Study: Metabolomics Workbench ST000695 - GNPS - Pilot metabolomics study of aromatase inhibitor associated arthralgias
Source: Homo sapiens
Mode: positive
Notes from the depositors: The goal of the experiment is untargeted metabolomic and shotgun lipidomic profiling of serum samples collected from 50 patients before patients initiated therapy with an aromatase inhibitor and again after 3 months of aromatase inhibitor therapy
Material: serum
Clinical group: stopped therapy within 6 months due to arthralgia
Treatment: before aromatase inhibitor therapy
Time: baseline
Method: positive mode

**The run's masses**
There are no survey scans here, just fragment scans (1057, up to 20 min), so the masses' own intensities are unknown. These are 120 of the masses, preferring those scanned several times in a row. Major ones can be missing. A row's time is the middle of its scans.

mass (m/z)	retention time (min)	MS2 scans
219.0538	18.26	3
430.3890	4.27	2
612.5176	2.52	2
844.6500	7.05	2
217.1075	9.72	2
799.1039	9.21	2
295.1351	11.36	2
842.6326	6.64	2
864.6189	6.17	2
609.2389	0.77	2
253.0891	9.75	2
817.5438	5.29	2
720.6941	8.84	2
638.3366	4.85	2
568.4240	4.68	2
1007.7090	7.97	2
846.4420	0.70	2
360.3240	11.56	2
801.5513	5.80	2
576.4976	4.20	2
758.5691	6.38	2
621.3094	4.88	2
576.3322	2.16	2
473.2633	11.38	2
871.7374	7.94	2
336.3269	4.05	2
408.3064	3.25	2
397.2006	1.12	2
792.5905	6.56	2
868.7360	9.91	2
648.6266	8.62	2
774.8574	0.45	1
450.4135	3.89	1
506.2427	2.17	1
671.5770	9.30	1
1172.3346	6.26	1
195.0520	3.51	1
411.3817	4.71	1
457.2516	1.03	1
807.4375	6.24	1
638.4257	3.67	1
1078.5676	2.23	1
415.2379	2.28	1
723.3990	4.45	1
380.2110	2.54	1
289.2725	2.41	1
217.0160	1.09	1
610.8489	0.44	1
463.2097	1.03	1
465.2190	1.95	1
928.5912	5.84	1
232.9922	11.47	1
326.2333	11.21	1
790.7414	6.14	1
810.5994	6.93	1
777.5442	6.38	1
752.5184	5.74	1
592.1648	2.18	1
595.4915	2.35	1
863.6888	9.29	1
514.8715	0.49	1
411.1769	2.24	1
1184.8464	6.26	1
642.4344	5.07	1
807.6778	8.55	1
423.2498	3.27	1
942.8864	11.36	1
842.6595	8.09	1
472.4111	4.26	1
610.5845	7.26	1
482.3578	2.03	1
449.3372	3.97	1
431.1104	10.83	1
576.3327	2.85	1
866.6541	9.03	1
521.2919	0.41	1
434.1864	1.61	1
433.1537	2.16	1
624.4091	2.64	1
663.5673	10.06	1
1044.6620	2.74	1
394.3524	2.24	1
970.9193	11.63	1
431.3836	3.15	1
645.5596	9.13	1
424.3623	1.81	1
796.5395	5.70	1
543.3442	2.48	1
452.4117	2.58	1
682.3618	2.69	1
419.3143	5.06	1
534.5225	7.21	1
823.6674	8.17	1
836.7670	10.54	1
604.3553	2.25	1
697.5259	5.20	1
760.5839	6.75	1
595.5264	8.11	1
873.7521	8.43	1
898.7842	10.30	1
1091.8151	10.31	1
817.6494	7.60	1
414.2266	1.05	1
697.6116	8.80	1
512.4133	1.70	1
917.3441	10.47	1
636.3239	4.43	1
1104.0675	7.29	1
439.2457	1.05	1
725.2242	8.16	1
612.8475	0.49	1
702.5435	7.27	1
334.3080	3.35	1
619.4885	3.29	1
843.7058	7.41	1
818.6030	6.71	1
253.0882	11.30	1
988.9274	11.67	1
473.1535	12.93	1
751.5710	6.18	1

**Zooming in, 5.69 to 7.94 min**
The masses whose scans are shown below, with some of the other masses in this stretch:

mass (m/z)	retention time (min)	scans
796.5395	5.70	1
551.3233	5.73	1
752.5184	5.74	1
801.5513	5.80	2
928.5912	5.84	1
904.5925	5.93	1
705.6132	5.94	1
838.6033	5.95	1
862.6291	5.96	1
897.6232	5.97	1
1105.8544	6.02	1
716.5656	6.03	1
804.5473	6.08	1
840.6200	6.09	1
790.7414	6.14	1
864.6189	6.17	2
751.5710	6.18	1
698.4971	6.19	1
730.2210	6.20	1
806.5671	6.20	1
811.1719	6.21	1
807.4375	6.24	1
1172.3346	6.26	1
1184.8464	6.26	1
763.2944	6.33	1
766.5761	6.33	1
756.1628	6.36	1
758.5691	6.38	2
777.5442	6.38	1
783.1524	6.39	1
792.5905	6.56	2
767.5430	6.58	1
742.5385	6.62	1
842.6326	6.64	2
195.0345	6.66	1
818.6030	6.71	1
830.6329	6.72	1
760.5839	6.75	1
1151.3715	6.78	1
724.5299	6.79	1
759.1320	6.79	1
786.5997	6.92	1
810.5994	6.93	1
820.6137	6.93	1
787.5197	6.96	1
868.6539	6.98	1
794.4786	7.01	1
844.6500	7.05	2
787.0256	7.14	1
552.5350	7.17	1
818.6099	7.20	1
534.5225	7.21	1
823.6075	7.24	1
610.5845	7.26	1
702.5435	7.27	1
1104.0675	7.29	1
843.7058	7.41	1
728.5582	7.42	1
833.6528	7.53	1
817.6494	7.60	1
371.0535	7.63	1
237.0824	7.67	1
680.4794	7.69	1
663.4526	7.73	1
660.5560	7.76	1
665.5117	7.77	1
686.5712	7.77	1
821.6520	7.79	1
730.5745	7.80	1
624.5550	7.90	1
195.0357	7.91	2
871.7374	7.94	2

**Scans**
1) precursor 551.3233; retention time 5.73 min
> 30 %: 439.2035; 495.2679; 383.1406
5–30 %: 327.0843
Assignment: [M+H]+ of C34H47O4P; best candidate, uncertain: bis(2,4-ditert-butylphenyl) phenyl phosphate, CC(C)(C)c1ccc(OP(=O)(Oc2ccccc2)Oc2ccc(C(C)(C)C)cc2C(C)(C)C)c(C(C)(C)C)c1. Likely class: Organic phosphoric acids and derivatives.
Structure candidates for C34H47O4P [M+H]+, most likely first: bis(2,4-ditert-butylphenyl) phenyl phosphate, CC(C)(C)c1ccc(OP(=O)(Oc2ccccc2)Oc2ccc(C(C)(C)C)cc2C(C)(C)C)c(C(C)(C)C)c1 0.55; other 0.45
Assigned peaks: 495.2679 C30H40O4P+ loss of C4H8; 439.2035 C26H32O4P+; 383.1406 C22H24O4P+

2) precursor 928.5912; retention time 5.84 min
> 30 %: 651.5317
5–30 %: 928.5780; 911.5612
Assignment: A weak lead: PI 40:6, C49H83O13P, [M+NH4]+.
Assigned peaks: 911.5612 C49H84O13P+ loss of NH3

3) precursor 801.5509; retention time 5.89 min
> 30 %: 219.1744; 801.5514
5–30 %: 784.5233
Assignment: [M+NH4]+ of C48H69N3O6; best candidate, uncertain: Irganox 3114, CC(C)(C)c1cc(Cn2c(=O)n(Cc3cc(C(C)(C)C)c(O)c(C(C)(C)C)c3)c(=O)n(Cc3cc(C(C)(C)C)c(O)c(C(C)(C)C)c3)c2=O)cc(C(C)(C)C)c1O. Likely class: Benzene and substituted derivatives.
Structure candidates for C48H69N3O6 [M+NH4]+, most likely first: Irganox 3114, CC(C)(C)c1cc(Cn2c(=O)n(Cc3cc(C(C)(C)C)c(O)c(C(C)(C)C)c3)c(=O)n(Cc3cc(C(C)(C)C)c(O)c(C(C)(C)C)c3)c2=O)cc(C(C)(C)C)c1O 0.65; other 0.35
Assigned peaks: 801.5514 C48H73N4O6+ (precursor); 784.5233 C48H70N3O6+ loss of NH3; 219.1744 C15H23O+

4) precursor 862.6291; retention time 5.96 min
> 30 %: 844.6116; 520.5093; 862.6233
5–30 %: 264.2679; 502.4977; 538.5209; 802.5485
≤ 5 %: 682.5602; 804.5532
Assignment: A weak lead: Hex2Cer 34:1;O2, C46H87NO13, [M+H]+.
Assigned peaks: 862.6233 C46H88NO13+ (precursor); 844.6116 C46H86NO12+ loss of H2O; 804.5532 C42H78NO13+ loss of C4H10; 682.5602 C40H76NO7+; 538.5209 C34H68NO3+; 520.5093 C34H66NO2+; 502.4977 C34H64NO+; 264.2679 C18H34N+

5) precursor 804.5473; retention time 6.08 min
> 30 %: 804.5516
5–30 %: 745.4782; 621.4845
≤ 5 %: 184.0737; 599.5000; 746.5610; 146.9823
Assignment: Likely formula C44H80NO8P ([M+Na]+, ion C44H80NNaO8P+). Likely class: Glycerophospholipids.
Assigned peaks: 804.5516 C44H80NNaO8P+ (precursor); 745.4782 C41H71NaO8P+ loss of C3H9N; 146.9823 C2H5NaO4P+

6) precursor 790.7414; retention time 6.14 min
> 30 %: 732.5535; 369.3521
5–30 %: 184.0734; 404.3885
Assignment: Ion formula probably C54H96NO2+. Much of the strong signal is not assigned to this ion.

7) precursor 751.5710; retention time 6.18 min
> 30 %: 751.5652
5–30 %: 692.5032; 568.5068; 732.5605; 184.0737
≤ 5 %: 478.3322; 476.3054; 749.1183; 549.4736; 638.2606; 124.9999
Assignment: Losses from the precursor: C3H9N to 692.5032. Formula candidates: C41H81N2NaO6P+ 0.11. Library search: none.

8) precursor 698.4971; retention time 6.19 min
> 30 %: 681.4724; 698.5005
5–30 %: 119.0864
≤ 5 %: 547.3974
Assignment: Ion formula probably C42H68NO7+.
Structure candidates for C42H64O7 [M+NH4]+, most likely first: CCCCCCCCCCCCCCCCCC(=O)OCC(O)C1OC(c2ccc(C)c(C)c2)OC2COC(c3ccc(C)c(C)c3)OC21 0.14; other 0.86
Assigned peaks: 698.5005 C42H68NO7+ (precursor); 681.4724 C42H65O7+ loss of NH3; 547.3974 C33H55O6+; 119.0864 C9H11+

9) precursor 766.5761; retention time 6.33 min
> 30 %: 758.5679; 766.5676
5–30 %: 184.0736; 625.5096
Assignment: Ion formula C44H81NO7P+; adduct and structure open. Much of the strong signal is not assigned to this ion.

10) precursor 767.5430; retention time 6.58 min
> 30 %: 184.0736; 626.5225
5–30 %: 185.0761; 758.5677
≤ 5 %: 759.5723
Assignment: Ion formula probably C43H77NO8P+. The selected precursor is its M+1 isotope peak.

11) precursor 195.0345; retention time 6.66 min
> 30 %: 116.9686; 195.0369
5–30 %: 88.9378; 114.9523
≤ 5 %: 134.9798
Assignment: Reads as inorganic or metal-containing ion.

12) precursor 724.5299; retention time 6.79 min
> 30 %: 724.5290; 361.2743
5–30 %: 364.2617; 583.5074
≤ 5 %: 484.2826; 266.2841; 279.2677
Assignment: A weak lead: PE O-36:5, C41H74NO7P, [M+H]+.
Assigned peaks: 724.5290 C41H75NO7P+ (precursor); 583.5074 C39H67O3+; 484.2826 C25H43NO6P+; 361.2743 C23H37O3+; 279.2677 C19H35O+; 266.2841 C18H36N+

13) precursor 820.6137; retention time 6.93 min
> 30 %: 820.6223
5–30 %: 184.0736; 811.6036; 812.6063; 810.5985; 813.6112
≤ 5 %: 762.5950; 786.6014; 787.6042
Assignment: Ion formula probably C48H87NO7P+. This scan alone may not settle the call.

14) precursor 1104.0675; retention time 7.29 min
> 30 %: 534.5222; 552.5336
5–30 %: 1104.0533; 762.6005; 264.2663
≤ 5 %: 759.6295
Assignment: Ion formula probably C70H139N2O6+. Much of the strong signal is not assigned to this ion.

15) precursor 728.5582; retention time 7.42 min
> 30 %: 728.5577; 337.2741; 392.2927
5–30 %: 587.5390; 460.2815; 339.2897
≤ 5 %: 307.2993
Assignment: A weak lead: PE O-36:3, C41H78NO7P, [M+H]+.
Assigned peaks: 728.5577 C41H79NO7P+ (precursor); 587.5390 C39H71O3+; 460.2815 C23H43NO6P+; 339.2897 C21H39O3+; 337.2741 C21H37O3+; 307.2993 C21H39O+

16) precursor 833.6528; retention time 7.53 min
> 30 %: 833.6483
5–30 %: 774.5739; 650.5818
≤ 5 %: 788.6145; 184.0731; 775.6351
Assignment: Likely formula C47H91N2O6P ([M+Na]+, ion C47H91N2NaO6P+). Likely class: Sphingolipids.
Assigned peaks: 833.6483 C47H91N2NaO6P+ (precursor); 788.6145 C45H86N2NaO5P+•; 775.6351 C46H89NaO5P+ loss of CH2N2O; 774.5739 C44H82NNaO6P+ loss of C3H9N

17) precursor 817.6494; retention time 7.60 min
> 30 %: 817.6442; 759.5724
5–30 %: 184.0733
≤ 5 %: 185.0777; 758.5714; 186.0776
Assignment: Ion formula probably C46H91NO8P+. The selected precursor is its M+1 isotope peak.

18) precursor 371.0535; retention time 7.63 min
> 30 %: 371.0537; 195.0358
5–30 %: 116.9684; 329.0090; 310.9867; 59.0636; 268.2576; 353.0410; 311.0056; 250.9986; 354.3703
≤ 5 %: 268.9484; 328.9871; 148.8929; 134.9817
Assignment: Reads as metal adduct ion. This scan alone may not settle the call.

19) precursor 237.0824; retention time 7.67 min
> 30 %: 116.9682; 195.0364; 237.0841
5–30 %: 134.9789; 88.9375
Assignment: Reads as inorganic or metal-containing ion.

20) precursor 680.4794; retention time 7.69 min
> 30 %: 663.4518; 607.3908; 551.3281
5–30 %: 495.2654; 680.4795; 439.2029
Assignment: Likely Tris(2,4-di-tert-butylphenyl)phosphate, CC(C)(C)c1ccc(OP(=O)(Oc2ccc(C(C)(C)C)cc2C(C)(C)C)Oc2ccc(C(C)(C)C)cc2C(C)(C)C)c(C(C)(C)C)c1 or a close isomer (C42H63O4P, [M+NH4]+). Likely class: Organic phosphoric acids and derivatives.
Structure candidates for C42H63O4P [M+NH4]+, most likely first: Tris(2,4-di-tert-butylphenyl)phosphate, CC(C)(C)c1ccc(OP(=O)(Oc2ccc(C(C)(C)C)cc2C(C)(C)C)Oc2ccc(C(C)(C)C)cc2C(C)(C)C)c(C(C)(C)C)c1 0.36; tris(3,5-ditert-butylphenyl) phosphate, CC(C)(C)c1cc(OP(=O)(Oc2cc(C(C)(C)C)cc(C(C)(C)C)c2)Oc2cc(C(C)(C)C)cc(C(C)(C)C)c2)cc(C(C)(C)C)c1 0.04; other 0.60
Assigned peaks: 680.4795 C42H67NO4P+ (precursor); 663.4518 C42H64O4P+ loss of NH3; 607.3908 C38H56O4P+ loss of C4H11N; 551.3281 C34H48O4P+; 495.2654 C30H40O4P+; 439.2029 C26H32O4P+

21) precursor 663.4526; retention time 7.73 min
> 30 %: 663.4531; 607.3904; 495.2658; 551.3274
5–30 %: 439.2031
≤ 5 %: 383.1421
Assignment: Comes out with scan 20, and together they fit one molecule, C42H63O4P, as [M+NH4]+ there and [M+H]+ here. Neutral formula C42H63O4P ([M+H]+); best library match Tris(2,4-di-tert-butylphenyl)phosphate, SMILES CC(C)(C)c1ccc(OP(=O)(Oc2ccc(C(C)(C)C)cc2C(C)(C)C)Oc2ccc(C(C)(C)C)cc2C(C)(C)C)c(C(C)(C)C)c1. Belongs to Organic acids and derivatives / Organic phosphoric acids and derivatives.
Assigned peaks: 663.4531 C42H64O4P+ (precursor); 607.3904 C38H56O4P+ loss of C4H8; 551.3274 C34H48O4P+; 495.2658 C30H40O4P+; 439.2031 C26H32O4P+; 383.1421 C22H24O4P+

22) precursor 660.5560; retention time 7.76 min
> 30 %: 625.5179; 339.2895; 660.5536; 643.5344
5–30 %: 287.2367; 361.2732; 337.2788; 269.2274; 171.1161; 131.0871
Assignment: The fragments point to diacylglycerol: DG 18:1_20:4, C41H70O5, [M+NH4]+.
Assigned peaks: 660.5536 C41H74NO5+ (precursor); 643.5344 C41H71O5+ loss of NH3; 625.5179 C41H69O4+ loss of H2O + NH3; 361.2732 C23H37O3+; 339.2895 C21H39O3+; 337.2788 C24H35N+•; 287.2367 C20H31O+; 269.2274 C20H29+; 171.1161 C13H15+

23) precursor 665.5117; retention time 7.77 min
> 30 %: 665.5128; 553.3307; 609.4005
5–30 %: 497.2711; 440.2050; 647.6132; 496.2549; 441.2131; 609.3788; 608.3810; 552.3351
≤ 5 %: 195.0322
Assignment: Comes out with scan 22, and together they fit one molecule, C41H70O5, as [M+NH4]+ there and [M+Na]+ here. The ion is then C41H70NaO5+.

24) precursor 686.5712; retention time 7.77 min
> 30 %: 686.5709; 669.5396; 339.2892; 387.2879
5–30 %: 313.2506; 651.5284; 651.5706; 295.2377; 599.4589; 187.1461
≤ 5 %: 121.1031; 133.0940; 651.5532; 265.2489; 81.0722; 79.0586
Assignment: Ion formula C43H76NO5+; adduct and structure open. This scan alone may not settle the call.

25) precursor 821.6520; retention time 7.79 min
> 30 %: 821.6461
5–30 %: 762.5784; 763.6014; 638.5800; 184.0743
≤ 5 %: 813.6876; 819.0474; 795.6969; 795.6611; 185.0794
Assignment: Probably SM 41:2;O2, C46H91N2O6P, as [M+Na]+.
Assigned peaks: 821.6461 C46H91N2NaO6P+ (precursor); 763.6014 C44H85NaO6P+ loss of C2H6N2; 762.5784 C43H82NNaO6P+ loss of C3H9N

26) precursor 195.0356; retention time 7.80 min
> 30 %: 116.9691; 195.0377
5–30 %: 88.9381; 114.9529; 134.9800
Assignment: Reads as inorganic or metal-containing ion.

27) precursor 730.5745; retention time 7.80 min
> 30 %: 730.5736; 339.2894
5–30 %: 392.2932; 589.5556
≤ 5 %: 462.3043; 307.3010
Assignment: A weak lead: PE O-36:2, C41H80NO7P, [M+H]+.
Assigned peaks: 730.5736 C41H81NO7P+ (precursor); 589.5556 C39H73O3+; 339.2894 C21H39O3+; 307.3010 C21H39O+

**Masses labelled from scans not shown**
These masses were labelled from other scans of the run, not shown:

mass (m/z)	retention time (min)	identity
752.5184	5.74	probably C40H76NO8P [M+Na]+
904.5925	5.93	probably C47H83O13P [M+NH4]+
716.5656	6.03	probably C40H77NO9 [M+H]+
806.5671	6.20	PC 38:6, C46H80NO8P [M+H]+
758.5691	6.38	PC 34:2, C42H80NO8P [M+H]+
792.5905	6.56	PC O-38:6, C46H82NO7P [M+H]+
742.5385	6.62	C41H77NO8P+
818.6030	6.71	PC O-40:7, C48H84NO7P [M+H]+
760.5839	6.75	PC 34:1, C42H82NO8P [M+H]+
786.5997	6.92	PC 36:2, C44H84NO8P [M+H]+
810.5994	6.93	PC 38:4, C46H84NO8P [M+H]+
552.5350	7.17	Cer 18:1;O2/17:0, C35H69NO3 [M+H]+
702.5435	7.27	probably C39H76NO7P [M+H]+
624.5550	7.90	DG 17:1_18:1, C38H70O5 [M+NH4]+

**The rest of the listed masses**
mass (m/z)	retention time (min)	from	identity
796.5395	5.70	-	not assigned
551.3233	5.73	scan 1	tentatively bis(2,4-ditert-butylphenyl) phenyl phosphate, C34H47O4P [M+H]+, usually a lab contaminant
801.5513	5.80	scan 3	tentatively Irganox 3114, C48H69N3O6 [M+NH4]+, usually a lab contaminant
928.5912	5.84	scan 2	tentatively PI 40:6, C49H83O13P [M+NH4]+
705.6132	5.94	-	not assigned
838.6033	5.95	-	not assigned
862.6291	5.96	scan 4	tentatively Hex2Cer 34:1;O2, C46H87NO13 [M+H]+
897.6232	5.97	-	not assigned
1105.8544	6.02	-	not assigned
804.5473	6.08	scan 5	probably C44H80NO8P [M+Na]+
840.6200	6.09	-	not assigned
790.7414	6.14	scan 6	tentatively C54H96NO2+ (the spectrum may be mixed)
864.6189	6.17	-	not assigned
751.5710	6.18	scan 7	not assigned
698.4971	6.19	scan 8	tentatively C42H68NO7+
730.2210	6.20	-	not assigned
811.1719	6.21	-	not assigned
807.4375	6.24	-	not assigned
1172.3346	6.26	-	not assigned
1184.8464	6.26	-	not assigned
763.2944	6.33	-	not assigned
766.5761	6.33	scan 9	probably C44H81NO7P+ (the spectrum may be mixed)
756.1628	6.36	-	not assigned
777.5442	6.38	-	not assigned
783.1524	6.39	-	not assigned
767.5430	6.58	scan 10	perhaps an isotope peak of C43H77NO8P+
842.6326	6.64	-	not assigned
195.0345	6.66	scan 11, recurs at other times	probably an inorganic or metal-containing ion (perhaps background, or a peak's tail)
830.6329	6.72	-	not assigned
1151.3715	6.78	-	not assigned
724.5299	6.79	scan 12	tentatively PE O-36:5, C41H74NO7P [M+H]+
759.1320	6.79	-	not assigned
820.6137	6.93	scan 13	tentatively C48H87NO7P+
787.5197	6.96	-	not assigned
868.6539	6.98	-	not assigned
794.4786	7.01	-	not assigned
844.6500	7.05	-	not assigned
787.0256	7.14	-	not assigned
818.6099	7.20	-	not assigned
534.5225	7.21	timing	probably [M+H-H2O]+ of the molecule that gives 552.5350 (Cer 18:1;O2/17:0)
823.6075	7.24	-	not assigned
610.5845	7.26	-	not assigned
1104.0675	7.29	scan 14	tentatively C70H139N2O6+ (the spectrum may be mixed)
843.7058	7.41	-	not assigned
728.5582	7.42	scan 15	tentatively PE O-36:3, C41H78NO7P [M+H]+
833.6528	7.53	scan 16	probably C47H91N2O6P [M+Na]+
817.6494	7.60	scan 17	perhaps an isotope peak of C46H91NO8P+
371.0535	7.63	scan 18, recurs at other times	probably a metal adduct ion (perhaps background, or a peak's tail)
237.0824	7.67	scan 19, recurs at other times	probably an inorganic or metal-containing ion (perhaps background, or a peak's tail)
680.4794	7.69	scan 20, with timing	probably [M+NH4]+ of the molecule that gives 663.4526 (putatively Tris(2,4-di-tert-butylphenyl)phosphate), usually a lab contaminant
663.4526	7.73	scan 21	putatively Tris(2,4-di-tert-butylphenyl)phosphate, C42H63O4P [M+H]+, usually a lab contaminant
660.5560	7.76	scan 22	DG 18:1_20:4, C41H70O5 [M+NH4]+
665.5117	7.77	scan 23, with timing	probably [M+Na]+ of the molecule that gives 660.5560 (DG 18:1_20:4)
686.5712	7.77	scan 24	probably C43H76NO5+
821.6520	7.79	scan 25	likely SM 41:2;O2, C46H91N2O6P [M+Na]+
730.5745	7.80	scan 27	tentatively PE O-36:2, C41H80NO7P [M+H]+
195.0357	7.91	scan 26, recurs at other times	probably an inorganic or metal-containing ion (perhaps background, or a peak's tail)
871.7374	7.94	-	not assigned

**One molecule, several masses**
- At 7.17 min, 2 masses probably come from one molecule, Cer 18:1;O2/17:0 (C35H69NO3): 552.5350 [M+H]+ and 534.5225 [M+H-H2O]+.
- At 7.73 min, 2 masses probably come from one molecule, putatively Tris(2,4-di-tert-butylphenyl)phosphate (C42H63O4P), usually a lab contaminant: 663.4526 [M+H]+ and 680.4794 [M+NH4]+.
- At 7.76 min, 2 masses probably come from one molecule, DG 18:1_20:4 (C41H70O5): 660.5560 [M+NH4]+ and 665.5117 [M+Na]+.